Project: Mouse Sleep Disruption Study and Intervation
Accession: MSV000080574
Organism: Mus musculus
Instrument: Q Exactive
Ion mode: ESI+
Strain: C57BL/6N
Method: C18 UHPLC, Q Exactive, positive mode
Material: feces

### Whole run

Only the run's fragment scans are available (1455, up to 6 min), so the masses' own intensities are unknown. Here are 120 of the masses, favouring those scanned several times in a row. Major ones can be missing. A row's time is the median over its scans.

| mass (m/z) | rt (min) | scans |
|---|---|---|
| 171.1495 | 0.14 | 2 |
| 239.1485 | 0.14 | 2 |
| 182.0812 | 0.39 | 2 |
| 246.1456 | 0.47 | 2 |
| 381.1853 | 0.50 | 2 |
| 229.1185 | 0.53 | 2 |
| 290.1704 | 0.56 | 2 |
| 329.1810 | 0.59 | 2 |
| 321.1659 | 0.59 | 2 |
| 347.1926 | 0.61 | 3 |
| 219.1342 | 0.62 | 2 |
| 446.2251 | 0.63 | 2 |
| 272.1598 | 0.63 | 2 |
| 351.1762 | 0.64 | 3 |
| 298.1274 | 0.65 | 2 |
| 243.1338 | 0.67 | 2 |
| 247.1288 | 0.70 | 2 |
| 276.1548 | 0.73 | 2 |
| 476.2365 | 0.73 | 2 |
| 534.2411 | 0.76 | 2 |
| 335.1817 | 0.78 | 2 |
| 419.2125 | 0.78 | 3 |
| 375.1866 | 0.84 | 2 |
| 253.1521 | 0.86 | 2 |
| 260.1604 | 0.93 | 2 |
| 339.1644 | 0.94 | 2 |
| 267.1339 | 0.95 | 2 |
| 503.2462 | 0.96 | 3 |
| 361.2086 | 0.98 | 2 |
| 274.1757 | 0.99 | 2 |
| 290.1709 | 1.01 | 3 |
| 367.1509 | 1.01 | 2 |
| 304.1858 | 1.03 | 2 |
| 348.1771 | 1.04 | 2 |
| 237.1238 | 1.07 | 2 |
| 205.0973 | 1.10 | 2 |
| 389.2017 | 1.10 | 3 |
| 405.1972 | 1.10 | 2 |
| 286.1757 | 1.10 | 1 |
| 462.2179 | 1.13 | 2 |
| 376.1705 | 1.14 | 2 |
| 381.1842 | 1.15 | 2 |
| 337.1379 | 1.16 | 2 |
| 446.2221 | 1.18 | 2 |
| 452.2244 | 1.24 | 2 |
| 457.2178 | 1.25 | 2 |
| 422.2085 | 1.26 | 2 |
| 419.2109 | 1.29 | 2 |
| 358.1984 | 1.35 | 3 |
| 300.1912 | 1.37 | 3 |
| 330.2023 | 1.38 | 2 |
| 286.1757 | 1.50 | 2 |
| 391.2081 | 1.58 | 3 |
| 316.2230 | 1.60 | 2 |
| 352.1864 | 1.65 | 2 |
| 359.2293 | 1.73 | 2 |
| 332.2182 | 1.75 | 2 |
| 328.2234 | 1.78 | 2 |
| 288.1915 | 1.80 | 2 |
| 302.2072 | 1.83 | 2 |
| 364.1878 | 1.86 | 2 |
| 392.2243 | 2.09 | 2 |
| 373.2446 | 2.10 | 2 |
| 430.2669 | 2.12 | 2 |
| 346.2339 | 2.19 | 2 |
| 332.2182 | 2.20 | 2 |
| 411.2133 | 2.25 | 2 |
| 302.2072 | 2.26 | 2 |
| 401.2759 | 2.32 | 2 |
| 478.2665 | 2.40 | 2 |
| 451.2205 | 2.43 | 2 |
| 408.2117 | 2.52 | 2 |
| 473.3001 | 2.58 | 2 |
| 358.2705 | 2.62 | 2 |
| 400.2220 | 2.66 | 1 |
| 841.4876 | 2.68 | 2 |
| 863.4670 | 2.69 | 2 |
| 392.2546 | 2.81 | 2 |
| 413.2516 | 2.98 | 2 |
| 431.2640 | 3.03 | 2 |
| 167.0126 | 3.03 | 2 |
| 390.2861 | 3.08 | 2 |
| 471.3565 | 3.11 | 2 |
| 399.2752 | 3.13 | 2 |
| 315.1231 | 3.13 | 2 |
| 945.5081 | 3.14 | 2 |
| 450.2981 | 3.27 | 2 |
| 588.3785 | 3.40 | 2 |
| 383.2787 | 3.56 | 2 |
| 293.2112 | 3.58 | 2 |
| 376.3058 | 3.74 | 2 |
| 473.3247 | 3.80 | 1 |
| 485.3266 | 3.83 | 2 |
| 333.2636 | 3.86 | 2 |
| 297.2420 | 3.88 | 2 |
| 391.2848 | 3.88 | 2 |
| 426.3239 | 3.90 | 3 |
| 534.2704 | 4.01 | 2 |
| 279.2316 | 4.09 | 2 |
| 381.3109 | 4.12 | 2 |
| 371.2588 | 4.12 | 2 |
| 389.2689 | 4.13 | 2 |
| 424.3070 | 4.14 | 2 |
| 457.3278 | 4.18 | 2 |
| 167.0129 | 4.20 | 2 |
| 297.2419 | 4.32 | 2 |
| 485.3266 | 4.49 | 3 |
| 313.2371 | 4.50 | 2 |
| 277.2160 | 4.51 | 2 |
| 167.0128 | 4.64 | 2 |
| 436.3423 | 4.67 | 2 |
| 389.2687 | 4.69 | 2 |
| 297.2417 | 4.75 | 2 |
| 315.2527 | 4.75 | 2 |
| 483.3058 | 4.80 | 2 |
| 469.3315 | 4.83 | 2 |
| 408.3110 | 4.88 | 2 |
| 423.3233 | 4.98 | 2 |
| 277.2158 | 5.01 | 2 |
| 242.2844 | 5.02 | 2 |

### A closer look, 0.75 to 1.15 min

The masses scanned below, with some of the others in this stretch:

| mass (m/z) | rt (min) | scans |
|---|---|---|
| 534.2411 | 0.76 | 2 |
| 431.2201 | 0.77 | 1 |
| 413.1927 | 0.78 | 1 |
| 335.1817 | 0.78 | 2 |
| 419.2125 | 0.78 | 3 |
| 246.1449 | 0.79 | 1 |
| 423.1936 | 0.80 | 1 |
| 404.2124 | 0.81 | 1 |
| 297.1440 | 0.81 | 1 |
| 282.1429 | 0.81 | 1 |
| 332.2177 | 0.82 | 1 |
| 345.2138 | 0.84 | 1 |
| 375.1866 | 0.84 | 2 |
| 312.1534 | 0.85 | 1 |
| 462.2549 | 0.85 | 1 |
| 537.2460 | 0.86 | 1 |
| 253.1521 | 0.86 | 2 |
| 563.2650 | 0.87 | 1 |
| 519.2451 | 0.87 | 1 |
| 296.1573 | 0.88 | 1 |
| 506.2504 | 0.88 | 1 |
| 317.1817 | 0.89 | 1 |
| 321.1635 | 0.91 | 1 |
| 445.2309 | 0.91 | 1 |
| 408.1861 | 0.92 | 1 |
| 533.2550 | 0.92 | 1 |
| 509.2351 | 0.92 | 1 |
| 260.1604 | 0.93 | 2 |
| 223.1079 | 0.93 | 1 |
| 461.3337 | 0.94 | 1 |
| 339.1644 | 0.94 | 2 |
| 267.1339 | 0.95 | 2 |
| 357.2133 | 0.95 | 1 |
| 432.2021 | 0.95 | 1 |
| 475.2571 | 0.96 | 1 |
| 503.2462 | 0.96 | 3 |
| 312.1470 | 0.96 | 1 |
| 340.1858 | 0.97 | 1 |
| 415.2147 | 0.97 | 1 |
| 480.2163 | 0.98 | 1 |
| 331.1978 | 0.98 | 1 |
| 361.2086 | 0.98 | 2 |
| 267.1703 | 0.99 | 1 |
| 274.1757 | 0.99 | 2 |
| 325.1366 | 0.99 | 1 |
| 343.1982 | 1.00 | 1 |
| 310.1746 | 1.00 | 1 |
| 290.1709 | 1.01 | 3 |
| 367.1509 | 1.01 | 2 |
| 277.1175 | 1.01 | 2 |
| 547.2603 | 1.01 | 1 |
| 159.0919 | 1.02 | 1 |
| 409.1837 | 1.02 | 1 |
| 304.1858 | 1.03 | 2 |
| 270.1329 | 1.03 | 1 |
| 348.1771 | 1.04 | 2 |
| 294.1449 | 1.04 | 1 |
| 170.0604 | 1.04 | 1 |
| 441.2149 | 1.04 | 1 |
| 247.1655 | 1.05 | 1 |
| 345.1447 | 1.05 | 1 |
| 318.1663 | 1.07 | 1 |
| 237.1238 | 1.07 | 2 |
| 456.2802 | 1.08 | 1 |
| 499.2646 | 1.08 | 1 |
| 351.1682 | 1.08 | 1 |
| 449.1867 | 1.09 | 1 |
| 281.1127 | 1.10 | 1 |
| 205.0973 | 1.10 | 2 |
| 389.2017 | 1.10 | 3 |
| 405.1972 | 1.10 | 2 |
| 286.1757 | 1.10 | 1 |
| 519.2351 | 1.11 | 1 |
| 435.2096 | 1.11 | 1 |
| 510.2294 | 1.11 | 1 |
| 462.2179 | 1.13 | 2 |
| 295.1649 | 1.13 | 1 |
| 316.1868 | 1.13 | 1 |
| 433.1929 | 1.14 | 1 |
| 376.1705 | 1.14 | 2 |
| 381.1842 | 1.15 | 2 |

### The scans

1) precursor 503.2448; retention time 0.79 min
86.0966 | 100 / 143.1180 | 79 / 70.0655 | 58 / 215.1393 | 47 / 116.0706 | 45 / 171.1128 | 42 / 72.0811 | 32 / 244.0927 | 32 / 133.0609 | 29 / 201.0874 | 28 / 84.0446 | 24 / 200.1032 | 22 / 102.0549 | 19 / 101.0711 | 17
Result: C20H35N6O9+; most likely C20H34N6O9 as [M+H]+. No structure assigned.
Fragment ions: 244.0927 = C9H14N3O5+; 215.1393 = C10H19N2O3+; 200.1032 = C8H14N3O3+; 171.1128 = C8H15N2O2+; 143.1180 = C7H15N2O+; 133.0609 = C4H9N2O3+; 116.0706 = C5H10NO2+; 102.0549 = C4H8NO2+; 101.0711 = C4H9N2O+; 86.0966 = C5H12N+; 84.0446 = C4H6NO+; 72.0811 = C4H10N+; 70.0655 = C4H8N+

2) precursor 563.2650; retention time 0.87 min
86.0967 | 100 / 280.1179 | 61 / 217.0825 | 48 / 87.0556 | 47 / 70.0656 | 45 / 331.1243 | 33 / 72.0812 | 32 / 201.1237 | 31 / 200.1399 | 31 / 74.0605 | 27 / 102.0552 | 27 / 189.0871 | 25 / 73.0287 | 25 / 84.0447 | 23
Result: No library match. No confident formula. Fragments with one fitting formula: 102.0552 C4H8NO2+, 87.0556 C3H7N2O+, 86.0967 C5H12N+, 84.0447 C4H6NO+, 74.0605 C3H8NO+, 73.0287 C3H5O2+, 72.0812 C4H10N+, 70.0656 C4H8N+. Possible markers: 86.0967 (leucine or isoleucine immonium), 84.0447 (glutamate or glutamine fragment), 70.0656 (proline immonium).

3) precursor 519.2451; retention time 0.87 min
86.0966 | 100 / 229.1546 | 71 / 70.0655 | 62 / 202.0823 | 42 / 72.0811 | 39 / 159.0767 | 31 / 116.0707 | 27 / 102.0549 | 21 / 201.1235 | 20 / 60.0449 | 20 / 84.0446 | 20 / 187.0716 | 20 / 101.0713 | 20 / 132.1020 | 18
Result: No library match. No confident formula. Fragments with one fitting formula: 159.0767 C6H11N2O3+, 116.0707 C5H10NO2+, 102.0549 C4H8NO2+, 101.0713 C4H9N2O+, 86.0966 C5H12N+, 84.0446 C4H6NO+, 72.0811 C4H10N+, 70.0655 C4H8N+, 60.0449 C2H6NO+. Possible markers: 86.0966 (leucine or isoleucine immonium), 84.0446 (glutamate or glutamine fragment), 70.0655 (proline immonium).

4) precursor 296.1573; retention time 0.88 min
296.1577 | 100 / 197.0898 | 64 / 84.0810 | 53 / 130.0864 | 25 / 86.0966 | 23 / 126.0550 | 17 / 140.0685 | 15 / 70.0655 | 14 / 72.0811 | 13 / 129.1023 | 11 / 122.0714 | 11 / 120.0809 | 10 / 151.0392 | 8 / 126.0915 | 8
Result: C12H23N3NaO4+; most likely C12H23N3O4 as [M+Na]+. No structure assigned.
Fragment ions: 296.1577 = C12H23N3NaO4+ (precursor); 197.0898 = C7H14N2NaO3+ (C5H9NO lost); 151.0392 = C8H7O3+; 140.0685 = C5H11NNaO2+; 130.0864 = C6H12NO2+; 129.1023 = C6H13N2O+; 126.0915 = C7H12NO+; 126.0550 = C6H8NO2+; 122.0714 = C6H8N3+; 86.0966 = C5H12N+; 84.0810 = C5H10N+; 72.0811 = C4H10N+; 70.0655 = C4H8N+

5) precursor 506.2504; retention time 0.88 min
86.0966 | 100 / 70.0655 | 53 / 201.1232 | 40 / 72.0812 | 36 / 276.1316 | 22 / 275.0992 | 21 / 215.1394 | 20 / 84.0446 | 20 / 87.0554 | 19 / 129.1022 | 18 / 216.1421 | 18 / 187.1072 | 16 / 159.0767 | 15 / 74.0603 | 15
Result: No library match. Candidate ion formulas, none certain: C25H36N3O8+, score 0.10. Fragments with one fitting formula: 159.0767 C6H11N2O3+, 87.0554 C3H7N2O+, 86.0966 C5H12N+, 84.0446 C4H6NO+, 74.0603 C3H8NO+, 72.0812 C4H10N+, 70.0655 C4H8N+. Possible markers: 86.0966 (leucine or isoleucine immonium), 84.0446 (glutamate or glutamine fragment), 70.0655 (proline immonium).

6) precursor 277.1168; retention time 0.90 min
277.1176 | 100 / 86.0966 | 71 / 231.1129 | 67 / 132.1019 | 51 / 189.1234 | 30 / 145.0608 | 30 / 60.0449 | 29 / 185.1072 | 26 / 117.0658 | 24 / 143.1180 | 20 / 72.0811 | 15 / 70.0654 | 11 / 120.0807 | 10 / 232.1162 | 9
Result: Best ion formula, uncertain: C14H17N2O4+.
Fragment ions: 277.1176 = C14H17N2O4+ (precursor); 231.1129 = C13H15N2O2+ (CH2O2 lost); 185.1072 = C12H13N2+ (C2H4O4 lost); 145.0608 = C5H9N2O3+; 117.0658 = C4H9N2O2+; 86.0966 = C5H12N+; 72.0811 = C4H10N+; 70.0654 = C4H8N+; 60.0449 = C2H6NO+

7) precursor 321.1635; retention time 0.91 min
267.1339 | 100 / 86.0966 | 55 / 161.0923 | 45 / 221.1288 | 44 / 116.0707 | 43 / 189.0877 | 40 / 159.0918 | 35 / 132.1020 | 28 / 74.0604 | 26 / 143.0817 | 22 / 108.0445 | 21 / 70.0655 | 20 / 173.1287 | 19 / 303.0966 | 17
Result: C13H25N2O7+; most likely C13H24N2O7 as [M+H]+. No structure assigned.
Fragment ions: 267.1339 = C13H19N2O4+ (3 H2O lost); 221.1288 = C12H17N2O2+; 189.0877 = C7H13N2O4+; 173.1287 = C8H17N2O2+; 161.0923 = C6H13N2O3+; 159.0918 = C10H11N2+; 143.0817 = C6H11N2O2+; 132.1020 = C6H14NO2+; 116.0707 = C5H10NO2+; 108.0445 = C6H6NO+; 86.0966 = C5H12N+; 74.0604 = C3H8NO+; 70.0655 = C4H8N+

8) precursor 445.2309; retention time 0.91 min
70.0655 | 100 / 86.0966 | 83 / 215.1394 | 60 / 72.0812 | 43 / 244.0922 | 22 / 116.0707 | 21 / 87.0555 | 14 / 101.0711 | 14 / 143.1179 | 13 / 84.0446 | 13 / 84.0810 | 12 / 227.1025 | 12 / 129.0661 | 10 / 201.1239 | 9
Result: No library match. No confident formula. Fragments with one fitting formula: 129.0661 C5H9N2O2+, 116.0707 C5H10NO2+, 101.0711 C4H9N2O+, 87.0555 C3H7N2O+, 86.0966 C5H12N+, 84.0810 C5H10N+, 84.0446 C4H6NO+, 72.0812 C4H10N+, 70.0655 C4H8N+. Possible markers: 86.0966 (leucine or isoleucine immonium), 70.0655 (proline immonium).

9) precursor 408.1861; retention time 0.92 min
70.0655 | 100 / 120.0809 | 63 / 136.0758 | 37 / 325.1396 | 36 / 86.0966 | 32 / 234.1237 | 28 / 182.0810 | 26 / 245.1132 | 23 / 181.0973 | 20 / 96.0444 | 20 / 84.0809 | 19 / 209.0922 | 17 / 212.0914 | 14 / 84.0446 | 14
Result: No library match. No confident formula. Neutral losses: C12H20O10 to 84.0809. Fragments with one fitting formula: 86.0966 C5H12N+, 84.0809 C5H10N+, 84.0446 C4H6NO+, 70.0655 C4H8N+. Possible markers: 86.0966 (leucine or isoleucine immonium), 84.0809 (lysine or pipecolate immonium), 70.0655 (proline immonium).

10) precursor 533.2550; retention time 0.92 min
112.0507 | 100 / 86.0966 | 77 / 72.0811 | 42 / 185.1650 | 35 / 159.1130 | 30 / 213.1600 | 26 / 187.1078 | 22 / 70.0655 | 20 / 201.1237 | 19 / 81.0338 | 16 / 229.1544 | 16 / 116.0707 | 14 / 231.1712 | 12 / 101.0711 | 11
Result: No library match. No confident formula. Fragments with one fitting formula: 116.0707 C5H10NO2+, 101.0711 C4H9N2O+, 86.0966 C5H12N+, 81.0338 C5H5O+, 72.0811 C4H10N+, 70.0655 C4H8N+. Possible markers: 86.0966 (leucine or isoleucine immonium), 70.0655 (proline immonium).

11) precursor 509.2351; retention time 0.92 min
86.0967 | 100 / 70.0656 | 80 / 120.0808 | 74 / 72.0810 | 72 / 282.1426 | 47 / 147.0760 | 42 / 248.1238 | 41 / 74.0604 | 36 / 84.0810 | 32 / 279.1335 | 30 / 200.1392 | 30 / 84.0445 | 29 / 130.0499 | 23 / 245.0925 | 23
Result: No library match. No confident formula. Fragments with one fitting formula: 147.0760 C5H11N2O3+, 130.0499 C5H8NO3+, 86.0967 C5H12N+, 84.0810 C5H10N+, 84.0445 C4H6NO+, 74.0604 C3H8NO+, 72.0810 C4H10N+, 70.0656 C4H8N+. Possible markers: 86.0967 (leucine or isoleucine immonium), 84.0810 (lysine or pipecolate immonium), 84.0445 (glutamate or glutamine fragment).

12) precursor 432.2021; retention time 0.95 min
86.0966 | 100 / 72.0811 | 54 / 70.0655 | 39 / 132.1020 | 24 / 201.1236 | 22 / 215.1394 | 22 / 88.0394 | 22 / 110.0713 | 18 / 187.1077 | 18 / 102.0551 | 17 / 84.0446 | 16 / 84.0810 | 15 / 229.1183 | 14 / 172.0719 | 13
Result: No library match. No confident formula. Fragments with one fitting formula: 102.0551 C4H8NO2+, 88.0394 C3H6NO2+, 86.0966 C5H12N+, 84.0810 C5H10N+, 84.0446 C4H6NO+, 72.0811 C4H10N+, 70.0655 C4H8N+. Possible markers: 86.0966 (leucine or isoleucine immonium), 84.0446 (glutamate or glutamine fragment), 70.0655 (proline immonium).

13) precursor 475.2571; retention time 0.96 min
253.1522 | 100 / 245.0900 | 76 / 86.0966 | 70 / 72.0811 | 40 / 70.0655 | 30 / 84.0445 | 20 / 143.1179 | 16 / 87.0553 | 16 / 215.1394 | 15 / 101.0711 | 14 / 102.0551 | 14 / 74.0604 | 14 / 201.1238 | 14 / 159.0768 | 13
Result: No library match. No confident formula. Fragments with one fitting formula: 102.0551 C4H8NO2+, 101.0711 C4H9N2O+, 87.0553 C3H7N2O+, 86.0966 C5H12N+, 84.0445 C4H6NO+, 74.0604 C3H8NO+, 72.0811 C4H10N+, 70.0655 C4H8N+. Possible markers: 86.0966 (leucine or isoleucine immonium), 84.0445 (glutamate or glutamine fragment), 70.0655 (proline immonium).

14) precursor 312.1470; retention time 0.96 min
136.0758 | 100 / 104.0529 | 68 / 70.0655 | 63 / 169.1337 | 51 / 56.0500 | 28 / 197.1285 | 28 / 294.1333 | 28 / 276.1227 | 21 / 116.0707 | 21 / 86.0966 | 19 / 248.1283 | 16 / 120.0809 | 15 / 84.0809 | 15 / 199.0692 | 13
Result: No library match. No confident formula. Fragments with one fitting formula: 116.0707 C5H10NO2+, 86.0966 C5H12N+, 84.0809 C5H10N+, 70.0655 C4H8N+, 56.0500 C3H6N+. Possible markers: 86.0966 (leucine or isoleucine immonium), 84.0809 (lysine or pipecolate immonium), 70.0655 (proline immonium).

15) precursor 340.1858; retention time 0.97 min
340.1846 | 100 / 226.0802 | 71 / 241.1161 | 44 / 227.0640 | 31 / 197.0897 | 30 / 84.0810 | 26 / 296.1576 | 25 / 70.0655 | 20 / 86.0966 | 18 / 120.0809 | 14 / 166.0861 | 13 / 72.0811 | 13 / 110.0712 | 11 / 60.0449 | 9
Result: Best ion formula, uncertain: C14H27N3NaO5+.
Fragment ions: 340.1846 = C14H27N3NaO5+ (precursor); 296.1576 = C12H23N3NaO4+ (C2H4O lost); 241.1161 = C9H18N2NaO4+ (C5H9NO lost); 227.0640 = C7H12N2NaO5+; 226.0802 = C7H13N3NaO4+; 197.0897 = C7H14N2NaO3+; 166.0861 = C9H12NO2+; 110.0712 = C5H8N3+; 86.0966 = C5H12N+; 84.0810 = C5H10N+; 72.0811 = C4H10N+; 70.0655 = C4H8N+; 60.0449 = C2H6NO+

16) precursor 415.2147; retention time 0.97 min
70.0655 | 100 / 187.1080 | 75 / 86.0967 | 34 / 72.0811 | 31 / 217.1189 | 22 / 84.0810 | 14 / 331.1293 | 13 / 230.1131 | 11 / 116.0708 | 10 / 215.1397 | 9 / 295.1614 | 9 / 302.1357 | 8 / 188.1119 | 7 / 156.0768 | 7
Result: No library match. No confident formula. Fragments with one fitting formula: 156.0768 C6H10N3O2+, 116.0708 C5H10NO2+, 86.0967 C5H12N+, 84.0810 C5H10N+, 72.0811 C4H10N+, 70.0655 C4H8N+. Possible markers: 86.0967 (leucine or isoleucine immonium), 70.0655 (proline immonium).

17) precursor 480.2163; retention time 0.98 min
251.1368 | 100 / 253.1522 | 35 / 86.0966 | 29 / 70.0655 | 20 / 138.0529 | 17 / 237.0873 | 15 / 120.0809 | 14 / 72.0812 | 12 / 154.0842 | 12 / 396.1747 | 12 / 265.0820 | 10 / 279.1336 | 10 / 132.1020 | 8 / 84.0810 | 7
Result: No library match. No confident formula. Fragments with one fitting formula: 86.0966 C5H12N+, 84.0810 C5H10N+, 72.0812 C4H10N+, 70.0655 C4H8N+. Possible markers: 86.0966 (leucine or isoleucine immonium), 70.0655 (proline immonium).

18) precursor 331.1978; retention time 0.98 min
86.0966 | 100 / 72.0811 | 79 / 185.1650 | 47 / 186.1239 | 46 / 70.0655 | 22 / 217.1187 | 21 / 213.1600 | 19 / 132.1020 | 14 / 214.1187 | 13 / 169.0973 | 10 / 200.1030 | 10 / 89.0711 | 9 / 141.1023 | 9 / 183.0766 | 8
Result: [M+H]+ of C14H26N4O5; a weak lead is Asn-Val-Val, CC(C)C(NC(=O)C(NC(=O)C(N)CC(N)=O)C(C)C)C(=O)O or something close to it. Class: Polypeptides.
Fragment ions: 217.1187 = C9H17N2O4+; 214.1187 = C9H16N3O3+; 213.1600 = C11H21N2O2+; 200.1030 = C8H14N3O3+; 186.1239 = C8H16N3O2+; 185.1650 = C10H21N2O+; 183.0766 = C8H11N2O3+; 169.0973 = C8H13N2O2+; 141.1023 = C7H13N2O+; 132.1020 = C6H14NO2+; 89.0711 = C3H9N2O+; 86.0966 = C5H12N+; 72.0811 = C4H10N+; 70.0655 = C4H8N+
Possible structures for C14H26N4O5 [M+H]+ (probability): Asn-Val-Val, CC(C)C(NC(=O)C(NC(=O)C(N)CC(N)=O)C(C)C)C(=O)O (0.37); something else (0.63)

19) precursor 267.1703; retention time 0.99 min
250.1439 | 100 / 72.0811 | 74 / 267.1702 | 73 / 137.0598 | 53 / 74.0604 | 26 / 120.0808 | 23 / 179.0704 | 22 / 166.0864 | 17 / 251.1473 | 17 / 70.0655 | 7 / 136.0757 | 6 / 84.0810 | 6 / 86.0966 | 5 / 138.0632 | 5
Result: Tentatively COc1cc(CCC(=O)NCCCCN)ccc1O (C14H22N2O3, [M+H]+).
Fragment ions: 267.1702 = C14H23N2O3+ (precursor); 250.1439 = C14H20NO3+ (NH3 lost); 179.0704 = C10H11O3+ (C4H12N2 lost); 166.0864 = C9H12NO2+; 137.0598 = C8H9O2+; 136.0757 = C8H10NO+; 86.0966 = C5H12N+; 84.0810 = C5H10N+; 74.0604 = C3H8NO+; 72.0811 = C4H10N+; 70.0655 = C4H8N+
Possible structures for C14H22N2O3 [M+H]+ (probability): COc1cc(CCC(=O)NCCCCN)ccc1O (0.51); COc1ccc(CCC(=O)NCCCCN)cc1O (in silico) (0.04); something else (0.45)

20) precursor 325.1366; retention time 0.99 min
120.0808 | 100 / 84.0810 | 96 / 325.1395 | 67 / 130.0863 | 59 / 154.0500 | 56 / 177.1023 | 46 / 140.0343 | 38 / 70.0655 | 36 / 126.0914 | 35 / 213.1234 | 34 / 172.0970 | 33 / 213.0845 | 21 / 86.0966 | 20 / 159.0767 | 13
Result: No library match. No confident formula. Fragments with one fitting formula: 159.0767 C6H11N2O3+, 140.0343 C6H6NO3+, 86.0966 C5H12N+, 84.0810 C5H10N+, 70.0655 C4H8N+. Possible markers: 86.0966 (leucine or isoleucine immonium), 84.0810 (lysine or pipecolate immonium), 70.0655 (proline immonium).

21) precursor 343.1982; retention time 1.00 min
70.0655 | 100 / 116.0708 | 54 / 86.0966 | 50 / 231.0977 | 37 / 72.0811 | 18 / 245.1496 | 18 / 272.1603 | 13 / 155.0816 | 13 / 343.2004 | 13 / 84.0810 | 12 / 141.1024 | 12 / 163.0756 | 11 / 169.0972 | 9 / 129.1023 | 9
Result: [M+H]+ of C15H26N4O5; a weak lead is Leu-Asn-Pro, CC(C)CC(N)C(=O)NC(CC(N)=O)C(=O)N1CCCC1C(=O)O or something close to it.
Fragment ions: 343.2004 = C15H27N4O5+ (precursor); 272.1603 = C12H22N3O4+ (C3H5NO lost); 245.1496 = C11H21N2O4+ (C4H6N2O lost); 231.0977 = C9H15N2O5+; 169.0972 = C8H13N2O2+; 163.0756 = C10H11O2+; 155.0816 = C7H11N2O2+; 141.1024 = C7H13N2O+; 129.1023 = C6H13N2O+; 116.0708 = C5H10NO2+; 86.0966 = C5H12N+; 84.0810 = C5H10N+; 72.0811 = C4H10N+; 70.0655 = C4H8N+
Possible structures for C15H26N4O5 [M+H]+ (probability): Leu-Asn-Pro, CC(C)CC(N)C(=O)NC(CC(N)=O)C(=O)N1CCCC1C(=O)O (0.11); Ile-Asn-Pro, CCC(C)C(N)C(=O)NC(CC(N)=O)C(=O)N1CCCC1C(=O)O (0.06); something else (0.83)

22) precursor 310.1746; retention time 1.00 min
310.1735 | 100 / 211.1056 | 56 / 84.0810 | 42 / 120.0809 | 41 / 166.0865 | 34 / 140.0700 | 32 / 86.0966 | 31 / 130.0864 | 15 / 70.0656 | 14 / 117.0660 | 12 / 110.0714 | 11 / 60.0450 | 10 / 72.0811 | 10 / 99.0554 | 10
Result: C13H25N3NaO4+; most likely C13H25N3O4 as [M+Na]+. No structure assigned.
Fragment ions: 310.1735 = C13H25N3NaO4+ (precursor); 211.1056 = C8H16N2NaO3+ (C5H9NO lost); 166.0865 = C9H12NO2+; 140.0700 = C7H10NO2+; 130.0864 = C6H12NO2+; 117.0660 = C4H9N2O2+; 110.0714 = C5H8N3+; 99.0554 = C4H7N2O+; 86.0966 = C5H12N+; 84.0810 = C5H10N+; 72.0811 = C4H10N+; 70.0656 = C4H8N+; 60.0450 = C2H6NO+

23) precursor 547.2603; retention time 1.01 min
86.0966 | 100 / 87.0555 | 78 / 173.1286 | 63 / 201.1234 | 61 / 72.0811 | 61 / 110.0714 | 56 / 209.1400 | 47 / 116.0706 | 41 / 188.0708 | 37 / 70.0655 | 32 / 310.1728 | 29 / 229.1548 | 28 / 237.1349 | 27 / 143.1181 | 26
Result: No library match. No confident formula. Fragments with one fitting formula: 116.0706 C5H10NO2+, 87.0555 C3H7N2O+, 86.0966 C5H12N+, 72.0811 C4H10N+, 70.0655 C4H8N+. Possible markers: 86.0966 (leucine or isoleucine immonium), 70.0655 (proline immonium).

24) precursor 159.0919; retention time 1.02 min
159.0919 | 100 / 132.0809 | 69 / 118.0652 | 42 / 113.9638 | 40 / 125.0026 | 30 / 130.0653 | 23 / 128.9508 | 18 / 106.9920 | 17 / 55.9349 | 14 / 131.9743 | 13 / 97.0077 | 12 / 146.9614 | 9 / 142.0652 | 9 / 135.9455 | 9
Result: Composition C10H11N2+; not identified further.

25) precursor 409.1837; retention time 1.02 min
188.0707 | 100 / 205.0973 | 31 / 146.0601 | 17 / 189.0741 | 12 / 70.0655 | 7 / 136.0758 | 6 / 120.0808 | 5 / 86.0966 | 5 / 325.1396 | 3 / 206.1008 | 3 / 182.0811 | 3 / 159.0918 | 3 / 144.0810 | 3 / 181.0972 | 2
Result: Best ion formula, uncertain: C16H34KO9+. This ion alone may not settle the call. Much of the strong signal is not assigned to this ion.

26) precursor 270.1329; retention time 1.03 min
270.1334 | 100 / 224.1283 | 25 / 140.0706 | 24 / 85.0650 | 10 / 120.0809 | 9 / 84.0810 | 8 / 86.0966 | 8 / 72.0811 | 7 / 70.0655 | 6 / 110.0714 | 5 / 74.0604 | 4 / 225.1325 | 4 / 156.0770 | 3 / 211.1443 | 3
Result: C13H20NO5+; most likely C13H19NO5 as [M+H]+. No structure assigned.
Fragment ions: 270.1334 = C13H20NO5+ (precursor); 224.1283 = C12H18NO3+ (CH2O2 lost); 140.0706 = C7H10NO2+; 86.0966 = C5H12N+; 85.0650 = C5H9O+; 84.0810 = C5H10N+; 74.0604 = C3H8NO+; 72.0811 = C4H10N+; 70.0655 = C4H8N+

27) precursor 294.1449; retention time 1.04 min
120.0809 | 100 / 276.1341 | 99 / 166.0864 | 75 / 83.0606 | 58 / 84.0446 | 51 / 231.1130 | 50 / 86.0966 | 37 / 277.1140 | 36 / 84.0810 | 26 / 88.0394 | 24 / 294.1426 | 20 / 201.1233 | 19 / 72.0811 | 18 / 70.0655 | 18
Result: [M+H]+ of C14H19N3O4; a weak lead is Gln-Phe, NC(=O)CCC(N)C(=O)NC(Cc1ccccc1)C(=O)O or something close to it.
Fragment ions: 294.1426 = C14H20N3O4+ (precursor); 276.1341 = C14H18N3O3+ (H2O lost); 231.1130 = C13H15N2O2+ (CH5NO2 lost); 201.1233 = C9H17N2O3+ (C5H3NO lost); 166.0864 = C9H12NO2+; 88.0394 = C3H6NO2+; 86.0966 = C5H12N+; 84.0810 = C5H10N+; 84.0446 = C4H6NO+; 83.0606 = C4H7N2+; 72.0811 = C4H10N+; 70.0655 = C4H8N+

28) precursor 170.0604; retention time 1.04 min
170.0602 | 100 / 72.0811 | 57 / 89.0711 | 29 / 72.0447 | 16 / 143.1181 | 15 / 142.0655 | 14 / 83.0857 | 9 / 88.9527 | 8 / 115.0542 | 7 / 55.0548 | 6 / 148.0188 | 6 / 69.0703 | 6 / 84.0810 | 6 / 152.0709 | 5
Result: Best ion formula, uncertain: C11H8NO+. This ion alone may not settle the call.

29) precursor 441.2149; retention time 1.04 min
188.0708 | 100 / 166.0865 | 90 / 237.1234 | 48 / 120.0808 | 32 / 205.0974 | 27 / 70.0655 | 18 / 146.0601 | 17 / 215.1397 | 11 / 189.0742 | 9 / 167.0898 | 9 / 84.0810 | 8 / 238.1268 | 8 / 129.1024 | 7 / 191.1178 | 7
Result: C23H29N4O5+; most likely C23H28N4O5 as [M+H]+. No structure assigned.
Fragment ions: 237.1234 = C12H17N2O3+; 215.1397 = C10H19N2O3+; 205.0974 = C11H13N2O2+; 191.1178 = C11H15N2O+; 188.0708 = C11H10NO2+; 166.0865 = C9H12NO2+; 146.0601 = C9H8NO+; 129.1024 = C6H13N2O+; 84.0810 = C5H10N+; 70.0655 = C4H8N+

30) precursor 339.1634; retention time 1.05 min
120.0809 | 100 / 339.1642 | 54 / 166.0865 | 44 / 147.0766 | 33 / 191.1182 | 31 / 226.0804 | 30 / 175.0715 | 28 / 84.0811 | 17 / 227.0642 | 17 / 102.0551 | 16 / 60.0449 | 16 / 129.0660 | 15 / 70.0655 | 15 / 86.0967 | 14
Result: C13H24N4NaO5+; most likely C13H24N4O5 as [M+Na]+. No structure assigned.
Fragment ions: 339.1642 = C13H24N4NaO5+ (precursor); 227.0642 = C7H12N2NaO5+; 226.0804 = C7H13N3NaO4+; 191.1182 = C11H15N2O+; 175.0715 = C6H11N2O4+; 166.0865 = C9H12NO2+; 147.0766 = C5H11N2O3+; 129.0660 = C5H9N2O2+; 102.0551 = C4H8NO2+; 86.0967 = C5H12N+; 84.0811 = C5H10N+; 70.0655 = C4H8N+; 60.0449 = C2H6NO+

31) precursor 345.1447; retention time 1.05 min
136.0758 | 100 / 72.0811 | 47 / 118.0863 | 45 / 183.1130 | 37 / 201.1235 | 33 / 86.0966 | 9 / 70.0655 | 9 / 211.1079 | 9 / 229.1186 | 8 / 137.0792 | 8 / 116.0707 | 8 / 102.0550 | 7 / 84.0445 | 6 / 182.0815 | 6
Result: [M+H]+ of C18H20N2O5; a weak lead is Tyr-Tyr, NC(Cc1ccc(O)cc1)C(=O)NC(Cc1ccc(O)cc1)C(=O)O or something close to it. Class: Carboxylic acids and derivatives.
Fragment ions: 229.1186 = C10H17N2O4+; 211.1079 = C10H15N2O3+; 183.1130 = C9H15N2O2+; 182.0815 = C9H12NO3+; 136.0758 = C8H10NO+; 118.0863 = C5H12NO2+; 116.0707 = C5H10NO2+; 102.0550 = C4H8NO2+; 86.0966 = C5H12N+; 84.0445 = C4H6NO+; 72.0811 = C4H10N+; 70.0655 = C4H8N+

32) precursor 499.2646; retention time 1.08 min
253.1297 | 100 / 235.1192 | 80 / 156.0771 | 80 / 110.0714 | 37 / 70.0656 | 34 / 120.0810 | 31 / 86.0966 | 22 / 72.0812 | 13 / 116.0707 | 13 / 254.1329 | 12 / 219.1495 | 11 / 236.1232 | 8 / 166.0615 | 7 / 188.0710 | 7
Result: Composition C25H35N6O5+; not identified further.
Fragment ions: 253.1297 = C11H17N4O3+; 235.1192 = C11H15N4O2+; 219.1495 = C13H19N2O+; 188.0710 = C11H10NO2+; 166.0615 = C7H8N3O2+; 156.0771 = C6H10N3O2+; 116.0707 = C5H10NO2+; 110.0714 = C5H8N3+; 86.0966 = C5H12N+; 72.0812 = C4H10N+; 70.0656 = C4H8N+

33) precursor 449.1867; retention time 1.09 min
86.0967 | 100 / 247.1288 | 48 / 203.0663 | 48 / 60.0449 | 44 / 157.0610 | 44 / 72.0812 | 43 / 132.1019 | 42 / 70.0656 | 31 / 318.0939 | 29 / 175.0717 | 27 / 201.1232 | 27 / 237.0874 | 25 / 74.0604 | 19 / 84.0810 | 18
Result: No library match. No confident formula. Fragments with one fitting formula: 157.0610 C6H9N2O3+, 86.0967 C5H12N+, 84.0810 C5H10N+, 74.0604 C3H8NO+, 72.0812 C4H10N+, 70.0656 C4H8N+, 60.0449 C2H6NO+. Possible markers: 86.0967 (leucine or isoleucine immonium), 84.0810 (lysine or pipecolate immonium), 70.0656 (proline immonium).

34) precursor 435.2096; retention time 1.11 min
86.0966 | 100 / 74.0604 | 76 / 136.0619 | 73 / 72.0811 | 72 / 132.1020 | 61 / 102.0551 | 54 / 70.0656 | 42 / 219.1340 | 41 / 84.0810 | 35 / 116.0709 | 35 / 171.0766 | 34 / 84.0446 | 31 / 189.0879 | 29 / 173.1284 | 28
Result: C17H31N4O9+; most likely C17H30N4O9 as [M+H]+. No structure assigned. Class: Polypeptides.
Fragment ions: 219.1340 = C9H19N2O4+; 189.0879 = C7H13N2O4+; 173.1284 = C8H17N2O2+; 171.0766 = C7H11N2O3+; 132.1020 = C6H14NO2+; 116.0709 = C5H10NO2+; 102.0551 = C4H8NO2+; 86.0966 = C5H12N+; 84.0810 = C5H10N+; 84.0446 = C4H6NO+; 74.0604 = C3H8NO+; 72.0811 = C4H10N+; 70.0656 = C4H8N+

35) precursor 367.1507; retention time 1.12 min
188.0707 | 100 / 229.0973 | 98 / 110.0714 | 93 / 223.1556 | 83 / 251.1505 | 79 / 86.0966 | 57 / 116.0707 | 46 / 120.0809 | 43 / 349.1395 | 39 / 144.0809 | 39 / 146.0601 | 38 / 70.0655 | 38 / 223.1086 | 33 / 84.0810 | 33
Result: C17H23N2O7+; most likely C17H22N2O7 as [M+H]+. No structure assigned.
Fragment ions: 349.1395 = C17H21N2O6+ (H2O lost); 229.0973 = C13H13N2O2+; 223.1556 = C13H21NO2+•; 223.1086 = C11H15N2O3+; 188.0707 = C11H10NO2+; 146.0601 = C9H8NO+; 144.0809 = C10H10N+; 116.0707 = C5H10NO2+; 86.0966 = C5H12N+; 84.0810 = C5H10N+; 70.0655 = C4H8N+
Possible structures for C17H22N2O7 [M+H]+ (probability): 1-beta-D-Glucopyranosyl-L-tryptophan, NC(Cc1cn(C2OC(CO)C(O)C(O)C2O)c2ccccc12)C(=O)O (0.09); Tryptophan 2-C-mannoside, NC(Cc1c(C2OC(CO)C(O)C(O)C2O)[nH]c2ccccc12)C(=O)O (0.06); something else (0.85)

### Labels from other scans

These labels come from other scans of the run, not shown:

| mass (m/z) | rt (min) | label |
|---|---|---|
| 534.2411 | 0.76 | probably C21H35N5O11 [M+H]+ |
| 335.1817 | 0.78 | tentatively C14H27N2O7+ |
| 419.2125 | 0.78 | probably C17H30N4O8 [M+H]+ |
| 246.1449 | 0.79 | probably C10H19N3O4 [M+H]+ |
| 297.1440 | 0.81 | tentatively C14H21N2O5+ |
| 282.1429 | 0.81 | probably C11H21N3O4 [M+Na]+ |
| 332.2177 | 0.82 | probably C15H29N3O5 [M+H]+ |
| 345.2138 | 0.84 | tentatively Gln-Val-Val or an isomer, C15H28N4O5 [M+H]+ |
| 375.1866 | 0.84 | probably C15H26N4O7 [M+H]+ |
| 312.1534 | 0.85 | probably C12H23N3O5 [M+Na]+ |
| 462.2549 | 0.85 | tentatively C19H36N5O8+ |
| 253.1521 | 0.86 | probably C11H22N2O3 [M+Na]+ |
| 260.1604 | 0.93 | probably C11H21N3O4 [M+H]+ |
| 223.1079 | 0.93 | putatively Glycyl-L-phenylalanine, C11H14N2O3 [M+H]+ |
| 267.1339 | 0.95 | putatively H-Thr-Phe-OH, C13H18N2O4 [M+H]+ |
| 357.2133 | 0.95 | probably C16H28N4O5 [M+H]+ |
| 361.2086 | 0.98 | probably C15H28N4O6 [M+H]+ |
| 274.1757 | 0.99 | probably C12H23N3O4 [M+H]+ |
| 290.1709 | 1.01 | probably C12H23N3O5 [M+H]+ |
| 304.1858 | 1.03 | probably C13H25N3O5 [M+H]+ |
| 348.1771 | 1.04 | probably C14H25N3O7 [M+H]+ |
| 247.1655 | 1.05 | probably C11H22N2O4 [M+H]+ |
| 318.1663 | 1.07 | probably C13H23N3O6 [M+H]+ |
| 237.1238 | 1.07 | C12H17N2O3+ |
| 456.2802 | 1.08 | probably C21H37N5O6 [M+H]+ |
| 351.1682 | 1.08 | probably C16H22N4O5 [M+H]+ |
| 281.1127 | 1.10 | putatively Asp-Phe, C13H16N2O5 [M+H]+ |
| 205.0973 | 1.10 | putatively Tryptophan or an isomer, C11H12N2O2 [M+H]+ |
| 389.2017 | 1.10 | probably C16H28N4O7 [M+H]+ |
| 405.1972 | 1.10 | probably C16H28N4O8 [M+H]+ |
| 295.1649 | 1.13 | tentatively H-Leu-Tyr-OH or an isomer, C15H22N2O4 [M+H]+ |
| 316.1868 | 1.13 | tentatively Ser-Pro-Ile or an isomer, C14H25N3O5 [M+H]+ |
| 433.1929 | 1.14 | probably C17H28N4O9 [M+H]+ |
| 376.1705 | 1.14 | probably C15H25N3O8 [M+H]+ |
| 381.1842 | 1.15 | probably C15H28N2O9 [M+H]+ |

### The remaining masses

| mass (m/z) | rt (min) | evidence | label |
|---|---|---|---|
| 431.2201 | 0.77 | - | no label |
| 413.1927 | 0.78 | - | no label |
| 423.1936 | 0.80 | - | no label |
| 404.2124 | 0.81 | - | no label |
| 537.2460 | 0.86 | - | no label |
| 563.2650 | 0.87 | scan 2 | no label |
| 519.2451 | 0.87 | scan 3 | no label |
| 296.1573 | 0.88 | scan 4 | probably C12H23N3O4 [M+Na]+ |
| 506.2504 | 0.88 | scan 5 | no label |
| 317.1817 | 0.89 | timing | probably [M+H]+ of the molecule that gives 339.1644 (C13H24N4O5) |
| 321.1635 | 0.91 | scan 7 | probably C13H24N2O7 [M+H]+ |
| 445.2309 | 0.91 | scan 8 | no label |
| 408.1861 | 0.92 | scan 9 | no label |
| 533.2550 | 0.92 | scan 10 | no label |
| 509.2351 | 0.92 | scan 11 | no label |
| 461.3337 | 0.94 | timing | probably [2M+H]+ of the molecule that gives 253.1521 (C11H22N2O3) |
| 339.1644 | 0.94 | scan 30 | probably C13H24N4O5 [M+Na]+ |
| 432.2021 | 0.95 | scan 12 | no label |
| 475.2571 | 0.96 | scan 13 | no label |
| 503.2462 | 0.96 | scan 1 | probably C20H34N6O9 [M+H]+ |
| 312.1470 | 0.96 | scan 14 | no label |
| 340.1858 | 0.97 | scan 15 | tentatively C14H27N3NaO5+ |
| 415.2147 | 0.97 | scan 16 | no label |
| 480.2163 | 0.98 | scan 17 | no label |
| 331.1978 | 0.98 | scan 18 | tentatively Asn-Val-Val or an isomer, C14H26N4O5 [M+H]+ |
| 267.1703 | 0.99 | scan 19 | tentatively COc1cc(CCC(=O)NCCCCN)ccc1O, C14H22N2O3 [M+H]+ |
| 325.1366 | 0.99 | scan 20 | no label |
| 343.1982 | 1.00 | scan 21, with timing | tentatively Leu-Asn-Pro or an isomer, C15H26N4O5 [M+H]+, though it may just be [M+H-H2O]+ of the molecule that gives 361.2086 (C15H28N4O6) |
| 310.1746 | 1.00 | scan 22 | probably C13H25N3O4 [M+Na]+ |
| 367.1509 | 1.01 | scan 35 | probably C17H22N2O7 [M+H]+ |
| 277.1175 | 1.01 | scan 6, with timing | probably [M+H-NH3]+ of the molecule that gives 294.1449 (tentatively Gln-Phe or an isomer) |
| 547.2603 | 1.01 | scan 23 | no label |
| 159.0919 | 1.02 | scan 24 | probably C10H11N2+ |
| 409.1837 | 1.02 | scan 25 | tentatively C16H34KO9+ (the spectrum may be mixed) |
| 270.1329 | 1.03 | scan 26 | probably C13H19NO5 [M+H]+ |
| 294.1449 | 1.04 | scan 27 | tentatively Gln-Phe or an isomer, C14H19N3O4 [M+H]+ |
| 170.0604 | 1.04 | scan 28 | tentatively C11H8NO+ |
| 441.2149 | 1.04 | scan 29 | probably C23H28N4O5 [M+H]+ |
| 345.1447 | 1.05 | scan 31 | tentatively Tyr-Tyr or an isomer, C18H20N2O5 [M+H]+ |
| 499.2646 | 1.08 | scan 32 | C25H35N6O5+ |
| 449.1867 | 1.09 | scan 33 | no label |
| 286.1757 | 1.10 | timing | probably [M+H-H2O]+ of the molecule that gives 304.1858 (C13H25N3O5) |
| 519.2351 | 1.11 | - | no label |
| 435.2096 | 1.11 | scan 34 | probably C17H30N4O9 [M+H]+ |
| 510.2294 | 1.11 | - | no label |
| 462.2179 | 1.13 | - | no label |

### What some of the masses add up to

- At 0.86 min, 2 masses probably come from one molecule, C11H22N2O3: 253.1521 [M+Na]+ and 461.3337 [2M+H]+.
- At 0.94 min, 2 masses probably come from one molecule, C13H24N4O5: 339.1644 [M+Na]+ and 317.1817 [M+H]+.
- At 1.03 min, 2 masses probably come from one molecule, C13H25N3O5: 304.1858 [M+H]+ and 286.1757 [M+H-H2O]+.
- At 1.04 min, 2 masses probably come from one molecule, tentatively Gln-Phe or an isomer (C14H19N3O4): 294.1449 [M+H]+ and 277.1175 [M+H-NH3]+.